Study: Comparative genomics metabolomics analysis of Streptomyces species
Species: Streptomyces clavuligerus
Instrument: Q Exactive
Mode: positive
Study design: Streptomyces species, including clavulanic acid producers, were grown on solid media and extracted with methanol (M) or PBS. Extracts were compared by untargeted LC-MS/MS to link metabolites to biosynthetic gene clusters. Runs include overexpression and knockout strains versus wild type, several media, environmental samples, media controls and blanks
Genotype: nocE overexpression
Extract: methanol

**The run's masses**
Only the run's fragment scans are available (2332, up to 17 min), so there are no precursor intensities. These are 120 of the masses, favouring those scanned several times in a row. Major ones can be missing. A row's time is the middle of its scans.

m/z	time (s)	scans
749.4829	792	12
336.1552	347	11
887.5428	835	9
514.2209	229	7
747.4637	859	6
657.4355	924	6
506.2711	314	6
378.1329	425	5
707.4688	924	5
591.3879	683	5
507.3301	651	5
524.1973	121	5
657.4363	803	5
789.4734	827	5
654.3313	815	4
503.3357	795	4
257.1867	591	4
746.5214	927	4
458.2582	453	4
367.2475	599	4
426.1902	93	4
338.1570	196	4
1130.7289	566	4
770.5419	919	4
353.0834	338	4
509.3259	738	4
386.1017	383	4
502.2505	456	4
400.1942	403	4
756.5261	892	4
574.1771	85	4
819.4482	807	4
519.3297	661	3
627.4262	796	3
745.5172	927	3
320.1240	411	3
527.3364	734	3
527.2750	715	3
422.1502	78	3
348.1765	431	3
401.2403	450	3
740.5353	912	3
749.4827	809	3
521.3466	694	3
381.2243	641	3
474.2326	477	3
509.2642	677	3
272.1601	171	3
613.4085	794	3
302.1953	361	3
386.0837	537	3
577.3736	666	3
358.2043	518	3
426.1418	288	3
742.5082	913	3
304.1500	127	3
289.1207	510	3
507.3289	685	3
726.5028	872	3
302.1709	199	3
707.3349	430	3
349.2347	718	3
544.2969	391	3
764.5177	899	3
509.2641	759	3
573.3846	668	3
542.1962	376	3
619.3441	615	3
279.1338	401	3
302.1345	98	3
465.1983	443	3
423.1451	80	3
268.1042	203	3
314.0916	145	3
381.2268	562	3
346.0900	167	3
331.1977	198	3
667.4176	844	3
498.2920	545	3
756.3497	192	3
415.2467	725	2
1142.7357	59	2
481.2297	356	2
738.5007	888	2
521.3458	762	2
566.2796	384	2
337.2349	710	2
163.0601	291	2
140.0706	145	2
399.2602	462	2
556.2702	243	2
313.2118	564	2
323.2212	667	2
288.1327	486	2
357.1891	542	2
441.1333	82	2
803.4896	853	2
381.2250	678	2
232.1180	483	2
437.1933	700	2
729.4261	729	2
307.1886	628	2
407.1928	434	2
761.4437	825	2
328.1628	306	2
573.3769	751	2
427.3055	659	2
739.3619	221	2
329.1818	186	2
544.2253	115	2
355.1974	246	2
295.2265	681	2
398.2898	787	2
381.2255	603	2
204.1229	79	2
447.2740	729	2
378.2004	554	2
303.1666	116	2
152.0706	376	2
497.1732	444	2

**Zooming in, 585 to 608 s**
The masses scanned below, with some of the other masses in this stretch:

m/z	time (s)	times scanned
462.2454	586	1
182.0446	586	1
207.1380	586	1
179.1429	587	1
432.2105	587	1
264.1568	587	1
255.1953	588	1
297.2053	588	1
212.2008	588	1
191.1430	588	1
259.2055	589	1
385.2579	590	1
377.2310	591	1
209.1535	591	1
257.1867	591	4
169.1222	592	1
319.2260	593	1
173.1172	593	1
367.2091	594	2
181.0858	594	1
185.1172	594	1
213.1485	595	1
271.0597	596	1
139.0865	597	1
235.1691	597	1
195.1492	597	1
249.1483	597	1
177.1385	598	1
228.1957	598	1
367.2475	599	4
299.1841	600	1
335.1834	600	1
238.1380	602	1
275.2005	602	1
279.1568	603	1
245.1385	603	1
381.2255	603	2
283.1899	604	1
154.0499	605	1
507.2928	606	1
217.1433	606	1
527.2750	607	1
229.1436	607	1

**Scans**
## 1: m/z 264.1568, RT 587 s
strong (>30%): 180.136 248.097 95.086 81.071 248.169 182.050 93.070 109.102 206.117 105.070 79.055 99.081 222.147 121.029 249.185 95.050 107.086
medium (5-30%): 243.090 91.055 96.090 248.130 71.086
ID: Ion formula probably C13H23NNaO3+. This ion alone may not settle the call.
Peak assignments:
- 71.086 = C5H11+
- 79.055 = C6H7+
- 81.071 = C6H9+
- 91.055 = C7H7+
- 93.070 = C7H9+
- 95.050 = C6H7O+
- 95.086 = C7H11+
- 99.081 = C6H11O+
- 105.070 = C8H9+
- 107.086 = C8H11+
- 109.102 = C8H13+
- 121.029 = C7H5O2+
- 180.136 = C9H19NNaO+
- 222.147 = C11H21NNaO2+

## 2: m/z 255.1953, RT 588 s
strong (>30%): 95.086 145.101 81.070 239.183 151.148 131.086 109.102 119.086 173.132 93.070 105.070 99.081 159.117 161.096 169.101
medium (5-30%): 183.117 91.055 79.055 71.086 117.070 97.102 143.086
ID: Ion formula probably C15H27O3+.
Peak assignments:
- 71.086 = C5H11+
- 79.055 = C6H7+
- 81.070 = C6H9+
- 91.055 = C7H7+
- 93.070 = C7H9+
- 95.086 = C7H11+
- 97.102 = C7H13+
- 99.081 = C6H11O+
- 105.070 = C8H9+
- 109.102 = C8H13+
- 117.070 = C9H9+
- 119.086 = C9H11+
- 131.086 = C10H11+
- 151.148 = C11H19+
- 159.117 = C12H15+
- 173.132 = C13H17+

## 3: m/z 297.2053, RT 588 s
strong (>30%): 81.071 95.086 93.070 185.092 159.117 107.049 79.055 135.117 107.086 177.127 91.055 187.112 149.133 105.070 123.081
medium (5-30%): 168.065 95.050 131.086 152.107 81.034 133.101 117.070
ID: Small ions: 149.133 C11H17+, 135.117 C10H15+, 133.101 C10H13+, 123.081 C8H11O+, 107.086 C8H11+, 107.049 C7H7O+, 105.070 C8H9+, 95.086 C7H11+, 95.050 C6H7O+, 93.070 C7H9+, 91.055 C7H7+. Commonly read as 91.055 (benzyl or tropylium), though other structures fit. No formula scored well. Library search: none.

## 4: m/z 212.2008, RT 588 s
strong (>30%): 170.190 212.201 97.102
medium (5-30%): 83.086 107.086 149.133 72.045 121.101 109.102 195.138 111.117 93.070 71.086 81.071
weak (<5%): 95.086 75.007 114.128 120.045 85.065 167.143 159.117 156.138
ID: Ion C13H26NO+, likely [M+H]+ of C13H25NO; structure open.
Structure candidates for C13H25NO [M+H]+, most likely first:
- 0.45 N-undec-10-enylacetamide, C=CCCCCCCCCCNC(C)=O
- 0.55 none of these
Peak assignments:
- 71.086 = C5H11+
- 72.045 = C3H6NO+
- 81.071 = C6H9+
- 83.086 = C6H11+
- 93.070 = C7H9+
- 95.086 = C7H11+
- 97.102 = C7H13+
- 107.086 = C8H11+
- 109.102 = C8H13+
- 111.117 = C8H15+
- 149.133 = C11H17+
- 170.190 = C11H24N+
- 212.201 = precursor

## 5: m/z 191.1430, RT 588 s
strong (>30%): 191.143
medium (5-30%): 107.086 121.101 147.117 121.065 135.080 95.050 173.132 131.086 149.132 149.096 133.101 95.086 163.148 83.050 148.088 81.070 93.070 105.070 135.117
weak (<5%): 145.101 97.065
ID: Ion formula C13H19O+; adduct and structure open.
Structure candidates, most likely first:
- 0.06 4-[(E)-but-2-enylidene]-3,5,5-trimethylcyclohex-2-en-1-one, CC=CC=C1C(C)=CC(=O)CC1(C)C as [M+H]+
- 0.04 4-Oxo-.beta.-isodamascol, C=C(C)C(O)C1=C(C)C(=O)CCC1(C)C as [M+H-H2O]+
- 0.03 CC12C=CC(=O)CC1C(C)(C)C(O)CC2 as [M+H-H2O]+
- 0.87 none of these
Peak assignments:
- 81.070 = C6H9+
- 83.050 = C5H7O+
- 93.070 = C7H9+
- 95.050 = C6H7O+
- 95.086 = C7H11+
- 97.065 = C6H9O+
- 105.070 = C8H9+
- 107.086 = C8H11+
- 121.065 = C8H9O+
- 121.101 = C9H13+
- 131.086 = C10H11+
- 133.101 = C10H13+
- 135.080 = C9H11O+
- 135.117 = C10H15+
- 145.101 = C11H13+
- 147.117 = C11H15+
- 148.088 = C10H12O+•
- 149.096 = C10H13O+
- 149.132 = C11H17+
- 163.148 = C12H19+
- 173.132 = C13H17+
- 191.143 = precursor

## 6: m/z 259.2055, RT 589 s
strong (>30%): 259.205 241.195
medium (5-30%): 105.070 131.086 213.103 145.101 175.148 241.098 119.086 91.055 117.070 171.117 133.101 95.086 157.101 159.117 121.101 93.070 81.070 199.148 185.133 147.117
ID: Ion formula C18H27O+; adduct and structure open. Class: Fatty Acyls.
Peak assignments:
- 81.070 = C6H9+
- 91.055 = C7H7+
- 93.070 = C7H9+
- 95.086 = C7H11+
- 105.070 = C8H9+
- 117.070 = C9H9+
- 119.086 = C9H11+
- 121.101 = C9H13+
- 131.086 = C10H11+
- 133.101 = C10H13+
- 145.101 = C11H13+
- 147.117 = C11H15+
- 157.101 = C12H13+
- 159.117 = C12H15+
- 171.117 = C13H15+
- 175.148 = C13H19+
- 185.133 = C14H17+
- 199.148 = C15H19+
- 241.195 = C18H25+
- 259.205 = precursor

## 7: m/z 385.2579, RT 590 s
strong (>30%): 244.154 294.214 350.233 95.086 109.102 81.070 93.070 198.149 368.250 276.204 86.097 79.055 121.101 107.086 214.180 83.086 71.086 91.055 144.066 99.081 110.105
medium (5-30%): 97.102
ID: Small ions: 144.066 C6H10NO3+, 121.101 C9H13+, 109.102 C8H13+, 107.086 C8H11+, 99.081 C6H11O+, 97.102 C7H13+, 95.086 C7H11+, 93.070 C7H9+, 91.055 C7H7+, 86.097 C5H12N+, 83.086 C6H11+, 81.070 C6H9+. Commonly read as 91.055 (benzyl or tropylium), 86.097 (leucine or isoleucine immonium), though other structures fit. No formula scored well. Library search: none.

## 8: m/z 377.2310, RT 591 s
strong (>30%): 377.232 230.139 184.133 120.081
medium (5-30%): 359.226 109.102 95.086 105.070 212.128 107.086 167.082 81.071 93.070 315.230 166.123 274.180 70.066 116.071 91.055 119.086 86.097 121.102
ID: Small ions: 167.082 C8H11N2O2+, 166.123 C10H16NO+, 121.102 C9H13+, 120.081 C8H10N+, 119.086 C9H11+, 116.071 C5H10NO2+, 109.102 C8H13+, 107.086 C8H11+, 105.070 C8H9+, 95.086 C7H11+, 93.070 C7H9+, 91.055 C7H7+, 86.097 C5H12N+. Commonly read as 120.081 (phenylalanine immonium), though other structures fit. No formula scored well. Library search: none.

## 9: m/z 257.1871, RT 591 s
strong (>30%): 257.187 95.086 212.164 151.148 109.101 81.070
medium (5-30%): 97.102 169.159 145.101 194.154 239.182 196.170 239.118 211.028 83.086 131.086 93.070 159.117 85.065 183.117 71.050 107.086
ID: Ion C13H25N2O3+, likely [M+H]+ of C13H24N2O3; structure open.
Peak assignments:
- 71.050 = C4H7O+
- 81.070 = C6H9+
- 83.086 = C6H11+
- 85.065 = C5H9O+
- 93.070 = C7H9+
- 95.086 = C7H11+
- 97.102 = C7H13+
- 107.086 = C8H11+
- 109.101 = C8H13+
- 131.086 = C10H11+
- 145.101 = C11H13+
- 151.148 = C11H19+
- 159.117 = C12H15+
- 169.159 = C11H21O+
- 194.154 = C12H20NO+
- 196.170 = C12H22NO+
- 212.164 = C12H22NO2+
- 257.187 = precursor

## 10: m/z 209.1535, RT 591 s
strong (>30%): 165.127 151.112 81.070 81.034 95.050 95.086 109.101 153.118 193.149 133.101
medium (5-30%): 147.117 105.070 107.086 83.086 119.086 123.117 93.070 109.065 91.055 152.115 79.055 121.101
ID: Ion formula C13H21O2+; adduct and structure open.
Peak assignments:
- 79.055 = C6H7+
- 81.034 = C5H5O+
- 81.070 = C6H9+
- 83.086 = C6H11+
- 91.055 = C7H7+
- 93.070 = C7H9+
- 95.050 = C6H7O+
- 95.086 = C7H11+
- 105.070 = C8H9+
- 107.086 = C8H11+
- 109.065 = C7H9O+
- 109.101 = C8H13+
- 119.086 = C9H11+
- 121.101 = C9H13+
- 123.117 = C9H15+
- 133.101 = C10H13+
- 147.117 = C11H15+
- 151.112 = C10H15O+
- 165.127 = C11H17O+

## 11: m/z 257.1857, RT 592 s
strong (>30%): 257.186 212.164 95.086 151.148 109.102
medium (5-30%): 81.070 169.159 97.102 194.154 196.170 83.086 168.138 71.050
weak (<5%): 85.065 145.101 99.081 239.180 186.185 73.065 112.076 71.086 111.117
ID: Ion C13H25N2O3+, likely [M+H]+ of C13H24N2O3; structure open. Class: Carboxylic acids and derivatives.
Peak assignments:
- 71.050 = C4H7O+
- 81.070 = C6H9+
- 83.086 = C6H11+
- 85.065 = C5H9O+
- 95.086 = C7H11+
- 97.102 = C7H13+
- 99.081 = C6H11O+
- 109.102 = C8H13+
- 145.101 = C11H13+
- 151.148 = C11H19+
- 168.138 = C10H18NO+
- 169.159 = C11H21O+
- 194.154 = C12H20NO+
- 196.170 = C12H22NO+
- 212.164 = C12H22NO2+
- 257.186 = precursor

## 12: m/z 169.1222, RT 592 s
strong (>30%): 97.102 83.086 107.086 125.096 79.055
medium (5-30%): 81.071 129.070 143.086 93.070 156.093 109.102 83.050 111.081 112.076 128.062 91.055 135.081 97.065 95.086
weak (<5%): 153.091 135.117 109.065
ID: Ion formula C10H17O2+; adduct and structure open.
Peak assignments:
- 79.055 = C6H7+
- 81.071 = C6H9+
- 83.050 = C5H7O+
- 83.086 = C6H11+
- 91.055 = C7H7+
- 93.070 = C7H9+
- 95.086 = C7H11+
- 97.065 = C6H9O+
- 97.102 = C7H13+
- 107.086 = C8H11+
- 109.102 = C8H13+
- 111.081 = C7H11O+
- 125.096 = C8H13O+
- 135.081 = C9H11O+

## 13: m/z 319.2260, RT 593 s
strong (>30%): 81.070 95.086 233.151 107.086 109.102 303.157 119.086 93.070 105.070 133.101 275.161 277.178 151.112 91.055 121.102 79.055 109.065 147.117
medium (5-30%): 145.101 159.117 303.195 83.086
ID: Small ions: 159.117 C12H15+, 151.112 C10H15O+, 147.117 C11H15+, 145.101 C11H13+, 133.101 C10H13+, 121.102 C9H13+, 119.086 C9H11+, 109.102 C8H13+, 109.065 C7H9O+, 107.086 C8H11+, 105.070 C8H9+, 95.086 C7H11+, 93.070 C7H9+, 91.055 C7H7+, 83.086 C6H11+, 81.070 C6H9+, 79.055 C6H7+. Commonly read as 91.055 (benzyl or tropylium), though other structures fit. No formula scored well. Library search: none.

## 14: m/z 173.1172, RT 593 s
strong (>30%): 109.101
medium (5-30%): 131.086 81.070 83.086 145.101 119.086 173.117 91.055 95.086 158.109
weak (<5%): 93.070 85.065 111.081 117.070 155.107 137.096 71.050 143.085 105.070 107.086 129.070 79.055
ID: Ion formula C9H17O3+; adduct and structure open.
Peak assignments:
- 81.070 = C6H9+
- 83.086 = C6H11+
- 91.055 = C7H7+
- 95.086 = C7H11+
- 109.101 = C8H13+
- 119.086 = C9H11+
- 173.117 = precursor

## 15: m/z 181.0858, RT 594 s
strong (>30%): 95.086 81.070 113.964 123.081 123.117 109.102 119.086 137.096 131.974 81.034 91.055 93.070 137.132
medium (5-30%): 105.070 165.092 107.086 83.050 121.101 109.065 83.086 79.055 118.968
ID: Ion formula C10H13O3+; adduct and structure open.
Peak assignments:
- 79.055 = C6H7+
- 81.034 = C5H5O+
- 81.070 = C6H9+
- 83.050 = C5H7O+
- 83.086 = C6H11+
- 91.055 = C7H7+
- 93.070 = C7H9+
- 95.086 = C7H11+
- 105.070 = C8H9+
- 107.086 = C8H11+
- 109.065 = C7H9O+
- 109.102 = C8H13+
- 119.086 = C9H11+
- 123.081 = C8H11O+
- 137.096 = C9H13O+

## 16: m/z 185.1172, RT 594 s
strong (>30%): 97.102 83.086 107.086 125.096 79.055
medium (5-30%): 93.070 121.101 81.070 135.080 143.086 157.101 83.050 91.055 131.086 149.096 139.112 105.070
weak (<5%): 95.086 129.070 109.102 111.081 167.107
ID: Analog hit: Brassylic acid | O=C(O)CCCCCCCCCCCC(=O)O | [M+H-H2O]+ | delta -42.0470 | -C3H6. (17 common, 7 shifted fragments) Ion formula C10H17O3+. The scaffold is a hypothesis.
Peak assignments:
- 79.055 = C6H7+
- 81.070 = C6H9+
- 83.050 = C5H7O+
- 83.086 = C6H11+
- 91.055 = C7H7+
- 93.070 = C7H9+
- 95.086 = C7H11+
- 97.102 = C7H13+
- 105.070 = C8H9+
- 107.086 = C8H11+
- 109.102 = C8H13+
- 111.081 = C7H11O+
- 121.101 = C9H13+
- 125.096 = C8H13O+
- 131.086 = C10H11+
- 139.112 = C9H15O+
- 149.096 = C10H13O+
- 167.107 = C10H15O2+

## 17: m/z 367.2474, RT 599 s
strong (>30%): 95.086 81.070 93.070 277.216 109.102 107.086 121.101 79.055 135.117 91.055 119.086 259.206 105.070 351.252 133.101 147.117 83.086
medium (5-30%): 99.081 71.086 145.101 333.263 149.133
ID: Ion formula C21H35O5+; adduct and structure open.
Peak assignments:
- 71.086 = C5H11+
- 79.055 = C6H7+
- 81.070 = C6H9+
- 83.086 = C6H11+
- 91.055 = C7H7+
- 93.070 = C7H9+
- 95.086 = C7H11+
- 99.081 = C6H11O+
- 105.070 = C8H9+
- 107.086 = C8H11+
- 109.102 = C8H13+
- 119.086 = C9H11+
- 121.101 = C9H13+
- 133.101 = C10H13+
- 135.117 = C10H15+
- 145.101 = C11H13+
- 147.117 = C11H15+
- 149.133 = C11H17+
- 259.206 = C18H27O+
- 277.216 = C18H29O2+

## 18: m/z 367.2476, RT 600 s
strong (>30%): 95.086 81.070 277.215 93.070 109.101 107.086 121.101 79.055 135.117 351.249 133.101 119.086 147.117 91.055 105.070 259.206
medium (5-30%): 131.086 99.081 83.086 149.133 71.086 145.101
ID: Ion formula C21H35O5+; adduct and structure open.
Peak assignments:
- 71.086 = C5H11+
- 79.055 = C6H7+
- 81.070 = C6H9+
- 83.086 = C6H11+
- 91.055 = C7H7+
- 93.070 = C7H9+
- 95.086 = C7H11+
- 99.081 = C6H11O+
- 105.070 = C8H9+
- 107.086 = C8H11+
- 109.101 = C8H13+
- 119.086 = C9H11+
- 121.101 = C9H13+
- 131.086 = C10H11+
- 133.101 = C10H13+
- 135.117 = C10H15+
- 145.101 = C11H13+
- 147.117 = C11H15+
- 149.133 = C11H17+
- 259.206 = C18H27O+

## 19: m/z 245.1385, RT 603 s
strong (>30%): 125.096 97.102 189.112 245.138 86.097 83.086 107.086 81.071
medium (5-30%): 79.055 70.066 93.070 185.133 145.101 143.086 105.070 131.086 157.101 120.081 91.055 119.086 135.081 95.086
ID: Neutral losses: C6H10O5 to 83.086. Small ions: 125.096 C8H13O+, 120.081 C8H10N+, 107.086 C8H11+, 97.102 C7H13+, 95.086 C7H11+, 93.070 C7H9+, 86.097 C5H12N+, 83.086 C6H11+. Commonly read as 120.081 (phenylalanine immonium), 86.097 (leucine or isoleucine immonium), though other structures fit. No formula scored well. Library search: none.

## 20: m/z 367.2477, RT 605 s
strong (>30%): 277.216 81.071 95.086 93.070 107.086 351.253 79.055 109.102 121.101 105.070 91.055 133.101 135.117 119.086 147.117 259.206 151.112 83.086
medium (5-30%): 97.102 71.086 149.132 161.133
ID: Ion formula C21H35O5+; adduct and structure open.
Peak assignments:
- 71.086 = C5H11+
- 79.055 = C6H7+
- 81.071 = C6H9+
- 83.086 = C6H11+
- 91.055 = C7H7+
- 93.070 = C7H9+
- 95.086 = C7H11+
- 97.102 = C7H13+
- 105.070 = C8H9+
- 107.086 = C8H11+
- 109.102 = C8H13+
- 119.086 = C9H11+
- 121.101 = C9H13+
- 133.101 = C10H13+
- 135.117 = C10H15+
- 147.117 = C11H15+
- 149.132 = C11H17+
- 151.112 = C10H15O+
- 161.133 = C12H17+
- 259.206 = C18H27O+
- 277.216 = C18H29O2+

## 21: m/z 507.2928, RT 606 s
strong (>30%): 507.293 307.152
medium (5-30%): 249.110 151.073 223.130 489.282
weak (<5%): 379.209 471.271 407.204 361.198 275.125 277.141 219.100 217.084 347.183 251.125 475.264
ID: Ion C26H44NaO8+, likely [M+Na]+ of C26H44O8; structure open.
Peak assignments:
- 151.073 = C7H12NaO2+
- 223.130 = C11H20NaO3+
- 249.110 = C12H18NaO4+
- 307.152 = C15H24NaO5+
- 379.209 = C19H32NaO6+
- 489.282 = C26H42NaO7+
- 507.293 = precursor

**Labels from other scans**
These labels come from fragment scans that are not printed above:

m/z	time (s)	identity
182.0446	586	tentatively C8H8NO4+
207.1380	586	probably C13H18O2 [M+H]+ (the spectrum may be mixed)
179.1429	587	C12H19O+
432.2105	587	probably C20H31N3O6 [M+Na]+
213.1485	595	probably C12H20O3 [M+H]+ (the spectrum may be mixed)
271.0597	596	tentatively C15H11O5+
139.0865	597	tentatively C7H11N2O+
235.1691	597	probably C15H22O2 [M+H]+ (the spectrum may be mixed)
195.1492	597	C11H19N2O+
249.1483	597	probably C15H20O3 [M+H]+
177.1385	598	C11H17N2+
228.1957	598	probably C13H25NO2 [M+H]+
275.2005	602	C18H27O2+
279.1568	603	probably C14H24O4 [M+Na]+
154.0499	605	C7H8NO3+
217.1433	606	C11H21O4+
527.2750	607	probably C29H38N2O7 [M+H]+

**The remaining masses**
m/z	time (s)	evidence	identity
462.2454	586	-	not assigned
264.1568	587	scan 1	tentatively C13H23NNaO3+
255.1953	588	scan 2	tentatively C15H27O3+
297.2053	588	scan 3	not assigned
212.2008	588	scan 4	probably C13H25NO [M+H]+
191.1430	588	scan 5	C13H19O+
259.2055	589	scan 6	C18H27O+
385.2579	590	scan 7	not assigned
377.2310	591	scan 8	not assigned
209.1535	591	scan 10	C13H21O2+
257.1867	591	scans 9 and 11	probably C13H24N2O3 [M+H]+
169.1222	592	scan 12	C10H17O2+
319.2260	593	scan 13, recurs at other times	not assigned (perhaps background, or a peak's tail)
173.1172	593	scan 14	C9H17O3+
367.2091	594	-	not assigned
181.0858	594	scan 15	C10H13O3+
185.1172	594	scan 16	C10H17O3+
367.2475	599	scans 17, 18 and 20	C21H35O5+
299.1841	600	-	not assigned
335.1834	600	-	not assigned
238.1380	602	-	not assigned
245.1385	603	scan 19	not assigned
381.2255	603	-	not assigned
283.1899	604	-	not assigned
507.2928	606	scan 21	probably C26H44O8 [M+Na]+
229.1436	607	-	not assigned